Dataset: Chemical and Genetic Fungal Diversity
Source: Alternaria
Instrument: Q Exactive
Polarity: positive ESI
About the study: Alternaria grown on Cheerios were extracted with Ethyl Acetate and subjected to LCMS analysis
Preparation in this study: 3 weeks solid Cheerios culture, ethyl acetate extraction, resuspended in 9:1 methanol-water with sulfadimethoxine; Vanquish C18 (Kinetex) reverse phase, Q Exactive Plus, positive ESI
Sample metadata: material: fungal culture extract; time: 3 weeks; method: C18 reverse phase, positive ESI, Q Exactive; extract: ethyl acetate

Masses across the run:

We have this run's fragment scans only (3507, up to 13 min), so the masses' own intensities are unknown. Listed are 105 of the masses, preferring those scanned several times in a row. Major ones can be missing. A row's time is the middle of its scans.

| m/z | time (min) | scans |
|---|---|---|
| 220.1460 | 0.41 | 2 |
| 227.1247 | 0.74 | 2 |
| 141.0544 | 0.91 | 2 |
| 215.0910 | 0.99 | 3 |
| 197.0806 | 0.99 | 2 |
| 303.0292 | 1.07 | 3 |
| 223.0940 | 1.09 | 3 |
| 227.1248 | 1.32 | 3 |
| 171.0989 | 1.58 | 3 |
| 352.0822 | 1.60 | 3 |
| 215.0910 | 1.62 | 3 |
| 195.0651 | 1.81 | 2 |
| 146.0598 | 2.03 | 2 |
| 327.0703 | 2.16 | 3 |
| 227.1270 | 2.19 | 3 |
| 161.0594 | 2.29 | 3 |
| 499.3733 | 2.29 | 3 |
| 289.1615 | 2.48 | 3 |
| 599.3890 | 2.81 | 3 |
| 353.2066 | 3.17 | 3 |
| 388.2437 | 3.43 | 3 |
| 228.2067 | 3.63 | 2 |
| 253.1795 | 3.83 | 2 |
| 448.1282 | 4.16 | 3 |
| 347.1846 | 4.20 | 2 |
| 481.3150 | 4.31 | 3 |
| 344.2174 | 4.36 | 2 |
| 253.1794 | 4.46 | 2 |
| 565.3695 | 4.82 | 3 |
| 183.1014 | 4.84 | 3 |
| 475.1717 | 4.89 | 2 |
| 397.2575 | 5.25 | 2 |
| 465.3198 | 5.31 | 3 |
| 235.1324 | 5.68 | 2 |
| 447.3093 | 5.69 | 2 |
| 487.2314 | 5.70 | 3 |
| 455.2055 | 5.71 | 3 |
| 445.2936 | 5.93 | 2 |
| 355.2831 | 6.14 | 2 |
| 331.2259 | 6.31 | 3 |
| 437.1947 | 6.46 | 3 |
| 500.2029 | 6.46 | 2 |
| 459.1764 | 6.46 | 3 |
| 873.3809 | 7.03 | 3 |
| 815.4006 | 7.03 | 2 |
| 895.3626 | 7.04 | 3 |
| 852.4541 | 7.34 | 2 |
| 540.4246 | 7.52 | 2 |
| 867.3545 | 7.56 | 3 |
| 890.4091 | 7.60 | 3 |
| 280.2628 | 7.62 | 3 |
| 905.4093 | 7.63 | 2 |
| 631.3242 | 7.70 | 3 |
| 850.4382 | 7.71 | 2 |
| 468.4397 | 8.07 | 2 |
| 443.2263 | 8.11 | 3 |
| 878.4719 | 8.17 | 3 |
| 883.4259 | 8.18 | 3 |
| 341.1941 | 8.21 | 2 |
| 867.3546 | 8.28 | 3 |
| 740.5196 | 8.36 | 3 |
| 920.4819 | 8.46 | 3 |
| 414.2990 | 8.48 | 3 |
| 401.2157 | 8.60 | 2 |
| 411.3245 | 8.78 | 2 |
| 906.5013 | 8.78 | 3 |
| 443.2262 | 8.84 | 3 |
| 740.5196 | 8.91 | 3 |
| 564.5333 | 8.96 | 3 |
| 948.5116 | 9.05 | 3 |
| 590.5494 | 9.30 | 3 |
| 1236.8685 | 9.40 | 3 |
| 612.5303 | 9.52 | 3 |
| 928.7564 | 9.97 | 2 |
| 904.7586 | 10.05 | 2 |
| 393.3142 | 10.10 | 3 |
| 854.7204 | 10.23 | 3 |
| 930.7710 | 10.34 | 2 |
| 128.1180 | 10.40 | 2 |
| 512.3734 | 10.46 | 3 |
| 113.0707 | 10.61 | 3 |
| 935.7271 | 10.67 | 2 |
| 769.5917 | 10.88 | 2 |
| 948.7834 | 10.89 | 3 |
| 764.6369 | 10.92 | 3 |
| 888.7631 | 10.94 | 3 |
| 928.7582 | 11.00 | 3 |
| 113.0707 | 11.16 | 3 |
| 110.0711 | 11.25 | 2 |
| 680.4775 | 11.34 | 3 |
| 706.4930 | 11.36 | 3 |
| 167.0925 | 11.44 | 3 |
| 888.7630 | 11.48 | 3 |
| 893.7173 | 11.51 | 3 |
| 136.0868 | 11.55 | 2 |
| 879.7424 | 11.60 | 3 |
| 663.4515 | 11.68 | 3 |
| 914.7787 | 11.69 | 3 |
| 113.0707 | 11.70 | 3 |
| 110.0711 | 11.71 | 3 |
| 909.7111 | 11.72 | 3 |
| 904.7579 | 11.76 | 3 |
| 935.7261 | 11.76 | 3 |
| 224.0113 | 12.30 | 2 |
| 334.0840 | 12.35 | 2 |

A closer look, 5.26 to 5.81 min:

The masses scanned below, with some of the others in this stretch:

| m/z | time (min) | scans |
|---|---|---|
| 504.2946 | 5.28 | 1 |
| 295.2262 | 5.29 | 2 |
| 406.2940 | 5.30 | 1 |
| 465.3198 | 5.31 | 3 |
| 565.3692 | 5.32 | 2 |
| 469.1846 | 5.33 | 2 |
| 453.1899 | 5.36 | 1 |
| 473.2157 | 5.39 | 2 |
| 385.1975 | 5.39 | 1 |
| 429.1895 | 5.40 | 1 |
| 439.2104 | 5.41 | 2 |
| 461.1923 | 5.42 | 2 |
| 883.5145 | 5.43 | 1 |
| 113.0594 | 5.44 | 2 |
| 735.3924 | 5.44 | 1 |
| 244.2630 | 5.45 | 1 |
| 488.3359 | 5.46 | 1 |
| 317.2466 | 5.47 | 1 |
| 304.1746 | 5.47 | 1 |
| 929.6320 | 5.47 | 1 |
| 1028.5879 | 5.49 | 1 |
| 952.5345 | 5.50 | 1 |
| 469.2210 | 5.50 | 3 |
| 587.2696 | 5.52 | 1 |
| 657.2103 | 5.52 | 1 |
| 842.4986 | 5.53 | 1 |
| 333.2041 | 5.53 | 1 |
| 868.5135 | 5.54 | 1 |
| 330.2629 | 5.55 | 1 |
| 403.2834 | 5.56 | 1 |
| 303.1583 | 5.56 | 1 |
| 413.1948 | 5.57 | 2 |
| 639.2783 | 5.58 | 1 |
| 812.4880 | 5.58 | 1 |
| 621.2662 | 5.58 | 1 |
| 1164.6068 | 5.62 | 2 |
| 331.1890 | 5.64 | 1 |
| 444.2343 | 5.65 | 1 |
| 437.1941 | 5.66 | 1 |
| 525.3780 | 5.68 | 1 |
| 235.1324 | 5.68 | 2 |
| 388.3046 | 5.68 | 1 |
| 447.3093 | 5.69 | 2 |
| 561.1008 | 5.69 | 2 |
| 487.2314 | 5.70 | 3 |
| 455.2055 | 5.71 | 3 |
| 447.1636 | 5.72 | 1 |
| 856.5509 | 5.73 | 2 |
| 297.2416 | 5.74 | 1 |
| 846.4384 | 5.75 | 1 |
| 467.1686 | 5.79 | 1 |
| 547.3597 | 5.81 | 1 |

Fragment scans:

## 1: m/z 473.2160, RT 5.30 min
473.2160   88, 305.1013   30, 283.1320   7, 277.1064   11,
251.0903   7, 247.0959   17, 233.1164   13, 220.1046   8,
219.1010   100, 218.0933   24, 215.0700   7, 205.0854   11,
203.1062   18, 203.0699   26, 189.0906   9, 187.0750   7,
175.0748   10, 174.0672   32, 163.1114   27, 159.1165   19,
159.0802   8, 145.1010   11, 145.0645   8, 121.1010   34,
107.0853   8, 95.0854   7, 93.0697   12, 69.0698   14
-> Composition C26H33O8+; not identified further.
Peak assignments: m/z 69.0698 C5H9+; m/z 93.0697 C7H9+; m/z 95.0854 C7H11+; m/z 107.0853 C8H11+; m/z 121.1010 C9H13+; m/z 145.0645 C10H9O+; m/z 145.1010 C11H13+; m/z 159.0802 C11H11O+; m/z 159.1165 C12H15+; m/z 163.1114 C11H15O+; m/z 174.0672 C11H10O2+•; m/z 175.0748 C11H11O2+; m/z 187.0750 C12H11O2+; m/z 189.0906 C12H13O2+; m/z 203.0699 C12H11O3+; m/z 203.1062 C13H15O2+; m/z 205.0854 C12H13O3+; m/z 215.0700 C13H11O3+; m/z 218.0933 C13H14O3+•; m/z 219.1010 C13H15O3+; m/z 233.1164 C14H17O3+; m/z 247.0959 C14H15O4+; m/z 251.0903 C13H15O5+; m/z 277.1064 C15H17O5+ (C11H16O3 lost); m/z 283.1320 C18H19O3+ (C8H14O5 lost); m/z 305.1013 C16H17O6+ (C10H16O2 lost); m/z 473.2160 precursor

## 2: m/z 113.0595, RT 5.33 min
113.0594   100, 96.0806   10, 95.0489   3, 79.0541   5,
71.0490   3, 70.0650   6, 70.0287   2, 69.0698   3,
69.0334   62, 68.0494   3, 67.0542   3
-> Tentatively (Hydroxyethyl)methacrylate, C=C(C)C(=O)OCCO (C6H10O3, [M+H-H2O]+).
Peak assignments: m/z 67.0542 C5H7+ (CH2O2 lost); m/z 69.0334 C4H5O+ (C2H4O lost); m/z 69.0698 C5H9+ (CO2 lost); m/z 71.0490 C4H7O+ (C2H2O lost); m/z 95.0489 C6H7O+ (H2O lost); m/z 113.0594 precursor
Structure candidates for C6H10O3 [M+H-H2O]+, most likely first: 0.67 (Hydroxyethyl)methacrylate, C=C(C)C(=O)OCCO; 0.33 something else

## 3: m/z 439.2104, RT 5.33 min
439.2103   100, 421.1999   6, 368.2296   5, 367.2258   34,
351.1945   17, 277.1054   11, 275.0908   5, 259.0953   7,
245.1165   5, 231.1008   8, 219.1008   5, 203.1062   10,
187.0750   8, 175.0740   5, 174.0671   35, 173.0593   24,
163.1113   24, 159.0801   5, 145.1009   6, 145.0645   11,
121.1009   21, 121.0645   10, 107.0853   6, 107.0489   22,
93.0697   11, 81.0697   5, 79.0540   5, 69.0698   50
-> Composition C26H31O6+; not identified further.
Peak assignments: m/z 69.0698 C5H9+; m/z 79.0540 C6H7+; m/z 81.0697 C6H9+; m/z 93.0697 C7H9+; m/z 107.0489 C7H7O+; m/z 107.0853 C8H11+; m/z 121.0645 C8H9O+; m/z 121.1009 C9H13+; m/z 145.0645 C10H9O+; m/z 145.1009 C11H13+; m/z 159.0801 C11H11O+; m/z 163.1113 C11H15O+; m/z 173.0593 C11H9O2+; m/z 174.0671 C11H10O2+•; m/z 187.0750 C12H11O2+; m/z 203.1062 C13H15O2+; m/z 219.1008 C13H15O3+; m/z 231.1008 C14H15O3+; m/z 245.1165 C15H17O3+ (C11H14O3 lost); m/z 259.0953 C15H15O4+ (C11H16O2 lost); m/z 275.0908 C15H15O5+ (C11H16O lost); m/z 351.1945 C23H27O3+ (C3H4O3 lost); m/z 367.2258 C24H31O3+ (C2O3 lost); m/z 421.1999 C26H29O5+ (H2O lost); m/z 439.2103 precursor

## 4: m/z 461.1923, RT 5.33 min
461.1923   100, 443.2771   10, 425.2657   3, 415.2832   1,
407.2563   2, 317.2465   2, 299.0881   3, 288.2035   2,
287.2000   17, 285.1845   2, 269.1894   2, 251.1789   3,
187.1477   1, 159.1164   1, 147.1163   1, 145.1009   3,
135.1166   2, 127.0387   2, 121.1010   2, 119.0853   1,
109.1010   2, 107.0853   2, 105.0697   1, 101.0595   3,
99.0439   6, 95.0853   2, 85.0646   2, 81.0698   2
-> Likely formula C26H30O6 ([M+Na]+, ion C26H30NaO6+). Another ion of the same compound would help confirm this.
Peak assignments: m/z 81.0698 C6H9+; m/z 85.0646 C5H9O+; m/z 95.0853 C7H11+; m/z 99.0439 C5H7O2+; m/z 101.0595 C5H9O2+; m/z 105.0697 C8H9+; m/z 107.0853 C8H11+; m/z 109.1010 C8H13+; m/z 119.0853 C9H11+; m/z 121.1010 C9H13+; m/z 127.0387 C6H7O3+; m/z 135.1166 C10H15+; m/z 145.1009 C11H13+; m/z 147.1163 C11H15+; m/z 159.1164 C12H15+; m/z 187.1477 C14H19+; m/z 251.1789 C19H23+; m/z 269.1894 C19H25O+ (C7H5NaO5 lost); m/z 285.1845 C19H25O2+ (C7H5NaO4 lost); m/z 287.2000 C19H27O2+ (C7H3NaO4 lost); m/z 299.0881 C15H16NaO5+ (C11H14O lost); m/z 461.1923 precursor

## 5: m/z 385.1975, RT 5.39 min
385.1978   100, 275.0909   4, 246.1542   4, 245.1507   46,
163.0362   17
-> Likely formula C21H30O5 ([M+Na]+, ion C21H30NaO5+).
Peak assignments: m/z 163.0362 C7H8NaO3+; m/z 245.1507 C14H22NaO2+ (C7H8O3 lost); m/z 385.1978 precursor

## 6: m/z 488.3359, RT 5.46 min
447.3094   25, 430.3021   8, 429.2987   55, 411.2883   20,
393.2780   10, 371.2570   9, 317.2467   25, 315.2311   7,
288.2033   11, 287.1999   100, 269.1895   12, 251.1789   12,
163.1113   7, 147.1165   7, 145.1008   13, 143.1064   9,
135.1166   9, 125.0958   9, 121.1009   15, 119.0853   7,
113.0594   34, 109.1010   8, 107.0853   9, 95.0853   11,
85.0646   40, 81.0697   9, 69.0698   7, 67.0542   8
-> Composition C29H46NO5+; not identified further. Another ion of the same compound would help confirm this.
Peak assignments: m/z 67.0542 C5H7+; m/z 69.0698 C5H9+; m/z 81.0697 C6H9+; m/z 85.0646 C5H9O+; m/z 95.0853 C7H11+; m/z 107.0853 C8H11+; m/z 109.1010 C8H13+; m/z 113.0594 C6H9O2+; m/z 119.0853 C9H11+; m/z 121.1009 C9H13+; m/z 125.0958 C8H13O+; m/z 135.1166 C10H15+; m/z 143.1064 C8H15O2+; m/z 145.1008 C11H13+; m/z 147.1165 C11H15+; m/z 163.1113 C11H15O+; m/z 251.1789 C19H23+; m/z 269.1895 C19H25O+; m/z 287.1999 C19H27O2+; m/z 315.2311 C21H31O2+ (C8H15NO3 lost); m/z 317.2467 C21H33O2+ (C8H13NO3 lost); m/z 371.2570 C24H35O3+ (C5H11NO2 lost); m/z 393.2780 C27H37O2+; m/z 411.2883 C27H39O3+ (C2H7NO2 lost); m/z 429.2987 C27H41O4+ (C2H5NO lost); m/z 447.3094 C27H43O5+ (C2H3N lost)

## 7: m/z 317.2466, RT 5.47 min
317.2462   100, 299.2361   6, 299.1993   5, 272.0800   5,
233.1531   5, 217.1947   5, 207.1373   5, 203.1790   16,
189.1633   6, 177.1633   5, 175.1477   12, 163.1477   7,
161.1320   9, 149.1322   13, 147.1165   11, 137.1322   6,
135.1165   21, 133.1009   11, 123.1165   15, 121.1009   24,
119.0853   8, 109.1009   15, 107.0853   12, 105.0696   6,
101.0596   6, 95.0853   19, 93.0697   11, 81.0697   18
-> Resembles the [M+H-H2O]+ spectrum of Lithocholic acid (CC(CCC(=O)O)C1CCC2C3CCC4CC(O)CCC4(C)C3CCC12C, m/z 359.2945); the precursor differs by -C3H6. Ion formula C21H33O2+. The scaffold is a hypothesis.
Peak assignments: m/z 81.0697 C6H9+; m/z 93.0697 C7H9+; m/z 95.0853 C7H11+; m/z 101.0596 C5H9O2+; m/z 105.0696 C8H9+; m/z 107.0853 C8H11+; m/z 109.1009 C8H13+; m/z 119.0853 C9H11+ (C12H22O2 lost); m/z 121.1009 C9H13+ (C12H20O2 lost); m/z 123.1165 C9H15+ (C12H18O2 lost); m/z 133.1009 C10H13+ (C11H20O2 lost); m/z 135.1165 C10H15+ (C11H18O2 lost); m/z 137.1322 C10H17+ (C11H16O2 lost); m/z 147.1165 C11H15+ (C10H18O2 lost); m/z 149.1322 C11H17+ (C10H16O2 lost); m/z 161.1320 C12H17+ (C9H16O2 lost); m/z 163.1477 C12H19+ (C9H14O2 lost); m/z 175.1477 C13H19+ (C8H14O2 lost); m/z 177.1633 C13H21+ (C8H12O2 lost); m/z 189.1633 C14H21+ (C7H12O2 lost); m/z 203.1790 C15H23+ (C6H10O2 lost); m/z 207.1373 C13H19O2+ (C8H14 lost); m/z 217.1947 C16H25+ (C5H8O2 lost); m/z 317.2462 precursor

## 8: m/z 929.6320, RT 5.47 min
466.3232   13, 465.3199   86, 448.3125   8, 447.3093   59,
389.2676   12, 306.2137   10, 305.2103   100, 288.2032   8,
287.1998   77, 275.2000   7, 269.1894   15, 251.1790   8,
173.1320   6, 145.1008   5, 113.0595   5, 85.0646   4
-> Composition C54H89O12+; not identified further.
Peak assignments: m/z 85.0646 C5H9O+; m/z 113.0595 C6H9O2+; m/z 145.1008 C11H13+; m/z 173.1320 C13H17+; m/z 251.1790 C19H23+; m/z 269.1894 C19H25O+; m/z 275.2000 C18H27O2+; m/z 287.1998 C19H27O2+; m/z 305.2103 C19H29O3+; m/z 389.2676 C24H37O4+; m/z 447.3093 C27H43O5+; m/z 465.3199 C27H45O6+

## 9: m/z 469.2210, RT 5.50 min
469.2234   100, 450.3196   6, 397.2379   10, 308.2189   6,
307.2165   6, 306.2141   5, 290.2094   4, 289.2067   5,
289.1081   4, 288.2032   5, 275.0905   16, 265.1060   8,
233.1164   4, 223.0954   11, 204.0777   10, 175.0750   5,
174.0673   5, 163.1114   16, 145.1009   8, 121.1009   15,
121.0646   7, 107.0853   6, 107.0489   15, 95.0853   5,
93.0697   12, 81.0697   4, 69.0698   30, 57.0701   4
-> Likely formula C27H32O7 ([M+H]+, ion C27H33O7+).
Peak assignments: m/z 57.0701 C4H9+; m/z 69.0698 C5H9+; m/z 81.0697 C6H9+; m/z 93.0697 C7H9+; m/z 95.0853 C7H11+; m/z 107.0489 C7H7O+; m/z 107.0853 C8H11+; m/z 121.0646 C8H9O+; m/z 121.1009 C9H13+; m/z 145.1009 C11H13+; m/z 163.1114 C11H15O+; m/z 174.0673 C11H10O2+•; m/z 175.0750 C11H11O2+; m/z 204.0777 C12H12O3+•; m/z 223.0954 C12H15O4+; m/z 233.1164 C14H17O3+; m/z 265.1060 C14H17O5+; m/z 275.0905 C15H15O5+ (C12H18O2 lost); m/z 397.2379 C25H33O4+ (C2O3 lost); m/z 469.2234 precursor

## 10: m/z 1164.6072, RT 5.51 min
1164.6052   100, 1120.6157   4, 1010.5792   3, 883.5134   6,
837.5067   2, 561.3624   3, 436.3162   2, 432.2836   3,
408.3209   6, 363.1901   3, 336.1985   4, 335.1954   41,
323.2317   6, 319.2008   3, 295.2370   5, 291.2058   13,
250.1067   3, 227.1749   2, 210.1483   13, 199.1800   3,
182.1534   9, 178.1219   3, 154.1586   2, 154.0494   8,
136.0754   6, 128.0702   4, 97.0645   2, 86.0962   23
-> By mass alone: 154.1586 C10H20N+, 154.0494 C7H8NO3+, 136.0754 C8H10NO+, 128.0702 C6H10NO2+, 97.0645 C6H9O+, 86.0962 C5H12N+. Commonly read as 86.0962 (leucine or isoleucine immonium), though other structures fit.

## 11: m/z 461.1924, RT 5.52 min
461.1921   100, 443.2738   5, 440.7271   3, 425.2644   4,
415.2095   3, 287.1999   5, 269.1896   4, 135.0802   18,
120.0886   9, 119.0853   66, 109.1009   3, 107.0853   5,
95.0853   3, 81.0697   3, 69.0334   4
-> Likely formula C26H30O6 ([M+Na]+, ion C26H30NaO6+). Another ion of the same compound would help confirm this.
Peak assignments: m/z 69.0334 C4H5O+; m/z 81.0697 C6H9+; m/z 95.0853 C7H11+; m/z 107.0853 C8H11+; m/z 109.1009 C8H13+; m/z 119.0853 C9H11+; m/z 135.0802 C9H11O+; m/z 269.1896 C19H25O+ (C7H5NaO5 lost); m/z 287.1999 C19H27O2+ (C7H3NaO4 lost); m/z 461.1921 precursor

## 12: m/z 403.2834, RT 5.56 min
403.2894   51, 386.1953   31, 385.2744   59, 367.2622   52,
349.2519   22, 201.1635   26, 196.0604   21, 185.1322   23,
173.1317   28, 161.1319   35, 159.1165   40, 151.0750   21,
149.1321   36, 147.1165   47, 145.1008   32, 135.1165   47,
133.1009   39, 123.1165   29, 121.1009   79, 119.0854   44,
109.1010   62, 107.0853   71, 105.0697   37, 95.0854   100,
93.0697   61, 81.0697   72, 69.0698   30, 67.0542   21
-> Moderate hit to terpestacin, CC1=CCC2(C)C(=O)C(=O)C(=C(C)CO)C2CCC(C)C(O)CCC(C)=CCC1; C25H38O4 as [M+H]+. The formula is firmer than the structure.
Peak assignments: m/z 81.0697 C6H9+; m/z 93.0697 C7H9+; m/z 95.0854 C7H11+; m/z 105.0697 C8H9+; m/z 107.0853 C8H11+; m/z 109.1010 C8H13+; m/z 119.0854 C9H11+; m/z 121.1009 C9H13+; m/z 123.1165 C9H15+; m/z 133.1009 C10H13+; m/z 135.1165 C10H15+; m/z 145.1008 C11H13+; m/z 147.1165 C11H15+; m/z 149.1321 C11H17+; m/z 151.0750 C9H11O2+; m/z 159.1165 C12H15+; m/z 161.1319 C12H17+; m/z 173.1317 C13H17+; m/z 185.1322 C14H17+; m/z 367.2622 C25H35O2+ (2 H2O lost); m/z 385.2744 C25H37O3+ (H2O lost)

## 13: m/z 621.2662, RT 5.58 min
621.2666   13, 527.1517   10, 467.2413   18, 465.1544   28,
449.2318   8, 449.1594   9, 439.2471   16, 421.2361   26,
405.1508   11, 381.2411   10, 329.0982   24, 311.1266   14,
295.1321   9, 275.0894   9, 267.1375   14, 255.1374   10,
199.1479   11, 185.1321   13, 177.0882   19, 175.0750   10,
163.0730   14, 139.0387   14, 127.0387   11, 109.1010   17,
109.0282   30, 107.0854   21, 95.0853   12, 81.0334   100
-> By mass alone: 139.0387 C7H7O3+, 127.0387 C6H7O3+, 109.1010 C8H13+, 109.0282 C6H5O2+, 107.0854 C8H11+, 95.0853 C7H11+, 81.0334 C5H5O+. Formula candidates: C33H42NaO10+, score 0.21.

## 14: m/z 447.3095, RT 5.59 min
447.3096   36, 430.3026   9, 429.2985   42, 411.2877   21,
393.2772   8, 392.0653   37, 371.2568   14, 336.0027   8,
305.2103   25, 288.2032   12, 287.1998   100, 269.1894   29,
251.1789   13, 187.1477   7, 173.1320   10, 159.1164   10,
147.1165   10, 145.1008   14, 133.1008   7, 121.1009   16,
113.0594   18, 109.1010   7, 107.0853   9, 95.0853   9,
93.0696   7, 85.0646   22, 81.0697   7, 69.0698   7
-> Likely formula C27H42O5 ([M+H]+, ion C27H43O5+).
Peak assignments: m/z 69.0698 C5H9+; m/z 81.0697 C6H9+; m/z 85.0646 C5H9O+; m/z 93.0696 C7H9+; m/z 95.0853 C7H11+; m/z 107.0853 C8H11+; m/z 109.1010 C8H13+; m/z 113.0594 C6H9O2+; m/z 121.1009 C9H13+; m/z 133.1008 C10H13+; m/z 145.1008 C11H13+; m/z 147.1165 C11H15+; m/z 159.1164 C12H15+; m/z 173.1320 C13H17+; m/z 187.1477 C14H19+; m/z 269.1894 C19H25O+ (C8H18O4 lost); m/z 287.1998 C19H27O2+ (C8H16O3 lost); m/z 305.2103 C19H29O3+ (C8H14O2 lost); m/z 371.2568 C24H35O3+ (C3H8O2 lost); m/z 393.2772 C27H37O2+ (3 H2O lost); m/z 411.2877 C27H39O3+ (2 H2O lost); m/z 429.2985 C27H41O4+ (H2O lost); m/z 447.3096 precursor

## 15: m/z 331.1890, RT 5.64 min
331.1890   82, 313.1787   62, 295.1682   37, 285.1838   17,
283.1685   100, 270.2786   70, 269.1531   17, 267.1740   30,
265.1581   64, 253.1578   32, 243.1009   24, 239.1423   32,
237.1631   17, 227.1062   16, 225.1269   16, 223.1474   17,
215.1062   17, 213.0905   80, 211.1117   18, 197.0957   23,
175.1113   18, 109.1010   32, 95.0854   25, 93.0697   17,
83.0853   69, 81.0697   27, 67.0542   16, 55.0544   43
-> Composition C20H27O4+; not identified further.
Peak assignments: m/z 55.0544 C4H7+; m/z 67.0542 C5H7+; m/z 81.0697 C6H9+; m/z 83.0853 C6H11+; m/z 93.0697 C7H9+; m/z 95.0854 C7H11+; m/z 109.1010 C8H13+; m/z 175.1113 C12H15O+ (C8H12O3 lost); m/z 197.0957 C14H13O+ (C6H14O3 lost); m/z 211.1117 C15H15O+ (C5H12O3 lost); m/z 213.0905 C14H13O2+ (C6H14O2 lost); m/z 215.1062 C14H15O2+ (C6H12O2 lost); m/z 223.1474 C17H19+ (C3H8O4 lost); m/z 225.1269 C16H17O+ (C4H10O3 lost); m/z 227.1062 C15H15O2+ (C5H12O2 lost); m/z 237.1631 C18H21+ (C2H6O4 lost); m/z 239.1423 C17H19O+ (C3H8O3 lost); m/z 243.1009 C15H15O3+ (C5H12O lost); m/z 253.1578 C18H21O+ (C2H6O3 lost); m/z 265.1581 C19H21O+; m/z 267.1740 C19H23O+ (CH2O2 + H2O lost); m/z 269.1531 C18H21O2+ (C2H6O2 lost); m/z 283.1685 C19H23O2+ (CH4O2 lost); m/z 285.1838 C19H25O2+ (CH2O2 lost); m/z 295.1682 C20H23O2+ (2 H2O lost); m/z 313.1787 C20H25O3+ (H2O lost); m/z 331.1890 precursor

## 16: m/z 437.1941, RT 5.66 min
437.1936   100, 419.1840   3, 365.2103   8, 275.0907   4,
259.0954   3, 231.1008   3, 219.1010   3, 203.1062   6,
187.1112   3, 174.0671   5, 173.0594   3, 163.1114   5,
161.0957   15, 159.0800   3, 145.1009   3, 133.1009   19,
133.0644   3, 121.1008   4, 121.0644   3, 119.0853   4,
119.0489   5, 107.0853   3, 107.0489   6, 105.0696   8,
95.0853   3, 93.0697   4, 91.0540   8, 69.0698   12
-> Composition C26H29O6+; not identified further. May be an in-source fragment.
Peak assignments: m/z 69.0698 C5H9+; m/z 91.0540 C7H7+; m/z 93.0697 C7H9+; m/z 95.0853 C7H11+; m/z 105.0696 C8H9+; m/z 107.0489 C7H7O+; m/z 107.0853 C8H11+; m/z 119.0489 C8H7O+; m/z 119.0853 C9H11+; m/z 121.0644 C8H9O+; m/z 121.1008 C9H13+; m/z 133.0644 C9H9O+; m/z 133.1009 C10H13+; m/z 145.1009 C11H13+; m/z 159.0800 C11H11O+; m/z 161.0957 C11H13O+; m/z 163.1114 C11H15O+; m/z 173.0594 C11H9O2+; m/z 174.0671 C11H10O2+•; m/z 187.1112 C13H15O+; m/z 203.1062 C13H15O2+; m/z 219.1010 C13H15O3+; m/z 231.1008 C14H15O3+; m/z 259.0954 C15H15O4+ (C11H14O2 lost); m/z 275.0907 C15H15O5+ (C11H14O lost); m/z 365.2103 C24H29O3+ (C2O3 lost); m/z 419.1840 C26H27O5+ (H2O lost); m/z 437.1936 precursor

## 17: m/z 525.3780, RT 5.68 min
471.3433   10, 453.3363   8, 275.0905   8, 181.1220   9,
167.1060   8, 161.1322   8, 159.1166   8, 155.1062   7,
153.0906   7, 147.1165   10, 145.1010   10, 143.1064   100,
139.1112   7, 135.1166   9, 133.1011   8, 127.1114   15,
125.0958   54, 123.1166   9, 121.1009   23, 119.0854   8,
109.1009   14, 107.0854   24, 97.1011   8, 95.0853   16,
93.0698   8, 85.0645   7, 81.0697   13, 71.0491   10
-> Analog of Cycloastragenol (CC(C)(O)C1CCC(C)(C2C(O)CC3(C)C4CC(O)C5C(C)(C)C(O)CCC56CC46CCC23C)O1); mass difference +34.0055, +H2O2. Ion C30H53O7+, neutral C30H52O7. The link is tentative.
Peak assignments: m/z 71.0491 C4H7O+; m/z 81.0697 C6H9+; m/z 85.0645 C5H9O+; m/z 93.0698 C7H9+; m/z 95.0853 C7H11+; m/z 97.1011 C7H13+; m/z 107.0854 C8H11+; m/z 109.1009 C8H13+; m/z 119.0854 C9H11+; m/z 121.1009 C9H13+; m/z 123.1166 C9H15+; m/z 125.0958 C8H13O+; m/z 127.1114 C8H15O+; m/z 133.1011 C10H13+; m/z 143.1064 C8H15O2+; m/z 145.1010 C11H13+; m/z 147.1165 C11H15+; m/z 153.0906 C9H13O2+; m/z 155.1062 C9H15O2+; m/z 159.1166 C12H15+; m/z 167.1060 C10H15O2+; m/z 181.1220 C11H17O2+; m/z 453.3363 C30H45O3+

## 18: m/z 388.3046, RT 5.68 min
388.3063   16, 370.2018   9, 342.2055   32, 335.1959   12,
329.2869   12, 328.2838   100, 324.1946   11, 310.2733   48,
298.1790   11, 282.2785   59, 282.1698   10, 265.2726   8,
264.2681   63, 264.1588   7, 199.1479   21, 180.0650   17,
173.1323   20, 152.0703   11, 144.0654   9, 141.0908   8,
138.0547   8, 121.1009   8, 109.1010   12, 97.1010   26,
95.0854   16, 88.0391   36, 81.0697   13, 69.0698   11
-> Likely formula C21H41NO5 ([M+H]+, ion C21H42NO5+).
Peak assignments: m/z 69.0698 C5H9+; m/z 81.0697 C6H9+; m/z 88.0391 C3H6NO2+; m/z 95.0854 C7H11+; m/z 97.1010 C7H13+; m/z 109.1010 C8H13+; m/z 121.1009 C9H13+; m/z 138.0547 C7H8NO2+; m/z 141.0908 C8H13O2+; m/z 144.0654 C6H10NO3+; m/z 152.0703 C8H10NO2+; m/z 173.1323 C13H17+; m/z 199.1479 C15H19+; m/z 264.2681 C18H34N+ (C3H8O5 lost); m/z 282.2785 C18H36NO+ (C3H6O4 lost); m/z 310.2733 C19H36NO2+ (C2H6O3 lost); m/z 328.2838 C19H38NO3+ (C2H4O2 lost); m/z 388.3063 precursor

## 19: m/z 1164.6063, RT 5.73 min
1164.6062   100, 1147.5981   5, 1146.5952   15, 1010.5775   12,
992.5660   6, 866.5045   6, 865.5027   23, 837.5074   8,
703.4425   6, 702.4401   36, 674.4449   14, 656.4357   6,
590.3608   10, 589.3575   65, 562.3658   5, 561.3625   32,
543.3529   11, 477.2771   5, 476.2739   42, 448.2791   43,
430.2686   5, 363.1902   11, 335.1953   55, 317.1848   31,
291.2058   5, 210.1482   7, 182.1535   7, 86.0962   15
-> Neutral losses: H2O to 1146.5952. By mass alone: 86.0962 C5H12N+. Commonly read as 86.0962 (leucine or isoleucine immonium), though other structures fit.

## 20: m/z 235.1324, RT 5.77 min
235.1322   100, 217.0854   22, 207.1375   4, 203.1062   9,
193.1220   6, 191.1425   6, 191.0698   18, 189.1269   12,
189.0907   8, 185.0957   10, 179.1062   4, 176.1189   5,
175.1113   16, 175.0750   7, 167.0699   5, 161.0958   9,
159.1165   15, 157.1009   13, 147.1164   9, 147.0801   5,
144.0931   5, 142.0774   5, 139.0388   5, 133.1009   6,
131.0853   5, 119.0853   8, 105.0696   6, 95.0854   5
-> Likely formula C14H18O3 ([M+H]+, ion C14H19O3+). Class: Pyrans.
Peak assignments: m/z 95.0854 C7H11+ (C7H8O3 lost); m/z 105.0696 C8H9+ (C6H10O3 lost); m/z 119.0853 C9H11+ (C5H8O3 lost); m/z 131.0853 C10H11+ (C4H8O3 lost); m/z 133.1009 C10H13+ (C4H6O3 lost); m/z 139.0388 C7H7O3+ (C7H12 lost); m/z 142.0774 C11H10+•; m/z 144.0931 C11H12+•; m/z 147.0801 C10H11O+ (C4H8O2 lost); m/z 147.1164 C11H15+ (C3H4O3 lost); m/z 157.1009 C12H13+ (C2H6O3 lost); m/z 159.1165 C12H15+ (C2H4O3 lost); m/z 161.0958 C11H13O+ (C3H6O2 lost); m/z 167.0699 C9H11O3+ (C5H8 lost); m/z 175.0750 C11H11O2+ (C3H8O lost); m/z 175.1113 C12H15O+ (C2H4O2 lost); m/z 176.1189 C12H16O+•; m/z 179.1062 C11H15O2+ (C3H4O lost); m/z 185.0957 C13H13O+; m/z 189.0907 C12H13O2+ (C2H6O lost); m/z 189.1269 C13H17O+ (CH2O2 lost); m/z 191.0698 C11H11O3+ (C3H8 lost); m/z 191.1425 C13H19O+ (CO2 lost); m/z 193.1220 C12H17O2+ (C2H2O lost); m/z 203.1062 C13H15O2+ (CH4O lost); m/z 207.1375 C13H19O2+ (CO lost); m/z 235.1322 precursor
Structure candidates for C14H18O3 [M+H]+, most likely first: 0.28 Phomenin B, CC=C(C)C=C(C)c1cc(OC)c(C)c(=O)o1; 0.14 CC=C(C)C=C(C)c1oc(=O)cc(OC)c1C; 0.04 CCC=C(C)C=Cc1cc(OC)c(C)c(=O)o1; 0.54 something else

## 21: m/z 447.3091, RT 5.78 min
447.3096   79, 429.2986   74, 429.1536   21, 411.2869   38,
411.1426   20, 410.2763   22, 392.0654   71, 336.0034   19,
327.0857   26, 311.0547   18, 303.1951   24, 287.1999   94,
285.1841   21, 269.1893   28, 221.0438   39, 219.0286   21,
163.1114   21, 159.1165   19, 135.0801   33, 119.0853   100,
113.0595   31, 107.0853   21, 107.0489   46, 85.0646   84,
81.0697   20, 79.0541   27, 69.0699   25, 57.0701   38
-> Composition C27H43O5+; not identified further. This scan alone may not settle the call.
Peak assignments: m/z 57.0701 C4H9+; m/z 69.0699 C5H9+; m/z 79.0541 C6H7+; m/z 81.0697 C6H9+; m/z 85.0646 C5H9O+; m/z 107.0489 C7H7O+; m/z 107.0853 C8H11+; m/z 113.0595 C6H9O2+; m/z 119.0853 C9H11+; m/z 135.0801 C9H11O+; m/z 159.1165 C12H15+; m/z 163.1114 C11H15O+; m/z 221.0438 C11H9O5+; m/z 269.1893 C19H25O+ (C8H18O4 lost); m/z 285.1841 C19H25O2+ (C8H18O3 lost); m/z 287.1999 C19H27O2+ (C8H16O3 lost); m/z 303.1951 C19H27O3+ (C8H16O2 lost); m/z 429.2986 C27H41O4+ (H2O lost); m/z 447.3096 precursor

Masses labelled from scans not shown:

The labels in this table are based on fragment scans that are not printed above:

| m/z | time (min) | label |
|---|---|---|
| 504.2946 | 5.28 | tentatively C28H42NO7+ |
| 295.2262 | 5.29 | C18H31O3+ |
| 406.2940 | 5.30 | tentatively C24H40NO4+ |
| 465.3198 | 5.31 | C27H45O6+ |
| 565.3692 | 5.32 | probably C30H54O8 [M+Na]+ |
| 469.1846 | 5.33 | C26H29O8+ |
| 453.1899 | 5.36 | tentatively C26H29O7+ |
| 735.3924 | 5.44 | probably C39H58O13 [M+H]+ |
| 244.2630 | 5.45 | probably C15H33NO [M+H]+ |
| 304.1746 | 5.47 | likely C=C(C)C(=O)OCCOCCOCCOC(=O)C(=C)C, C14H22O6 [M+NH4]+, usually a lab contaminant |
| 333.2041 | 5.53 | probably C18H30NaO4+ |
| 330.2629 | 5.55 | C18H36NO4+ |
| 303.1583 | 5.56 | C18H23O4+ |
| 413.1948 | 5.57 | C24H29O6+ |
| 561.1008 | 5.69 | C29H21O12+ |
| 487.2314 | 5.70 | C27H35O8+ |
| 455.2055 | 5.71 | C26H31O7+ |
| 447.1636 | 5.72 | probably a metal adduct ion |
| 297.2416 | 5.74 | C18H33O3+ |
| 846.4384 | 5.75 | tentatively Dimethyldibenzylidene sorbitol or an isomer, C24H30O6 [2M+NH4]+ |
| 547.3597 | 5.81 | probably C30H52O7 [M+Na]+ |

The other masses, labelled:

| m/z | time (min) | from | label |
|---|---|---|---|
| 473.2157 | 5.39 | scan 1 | C26H33O8+ |
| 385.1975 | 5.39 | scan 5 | probably C21H30O5 [M+Na]+ |
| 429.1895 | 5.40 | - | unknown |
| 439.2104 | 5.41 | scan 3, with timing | probably [M+H]+ of the molecule that gives 461.1923 (C26H30O6) |
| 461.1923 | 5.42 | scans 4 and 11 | probably C26H30O6 [M+Na]+ |
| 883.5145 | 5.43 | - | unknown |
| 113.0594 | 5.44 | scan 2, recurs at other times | tentatively (Hydroxyethyl)methacrylate, C6H10O3 [M+H-H2O]+, usually a lab contaminant (perhaps background, or a peak's tail) |
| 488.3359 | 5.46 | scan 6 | probably C29H46NO5+ |
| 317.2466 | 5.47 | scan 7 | C21H33O2+ |
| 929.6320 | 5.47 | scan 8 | C54H89O12+ |
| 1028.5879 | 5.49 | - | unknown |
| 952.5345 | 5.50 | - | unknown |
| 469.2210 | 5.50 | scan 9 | probably C27H32O7 [M+H]+ |
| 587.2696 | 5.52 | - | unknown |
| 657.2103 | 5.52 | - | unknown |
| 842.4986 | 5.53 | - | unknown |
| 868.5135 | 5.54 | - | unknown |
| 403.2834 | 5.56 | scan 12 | tentatively terpestacin or an isomer, C25H38O4 [M+H]+ |
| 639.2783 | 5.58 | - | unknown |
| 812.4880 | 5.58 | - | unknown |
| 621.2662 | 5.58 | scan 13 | unknown |
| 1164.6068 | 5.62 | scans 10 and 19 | unknown |
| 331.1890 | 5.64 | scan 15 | C20H27O4+ |
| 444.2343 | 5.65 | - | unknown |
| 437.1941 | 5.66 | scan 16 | probably C26H29O6+ |
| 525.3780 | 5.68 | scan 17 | C30H53O7+ |
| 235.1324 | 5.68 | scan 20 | probably C14H18O3 [M+H]+ |
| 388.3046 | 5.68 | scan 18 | probably C21H41NO5 [M+H]+ |
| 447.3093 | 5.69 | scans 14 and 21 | probably C27H42O5 [M+H]+ |
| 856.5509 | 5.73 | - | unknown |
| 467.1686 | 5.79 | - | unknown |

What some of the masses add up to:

- At 5.42 min, 2 masses probably come from one molecule, C26H30O6: 461.1923 [M+Na]+ and 439.2104 [M+H]+.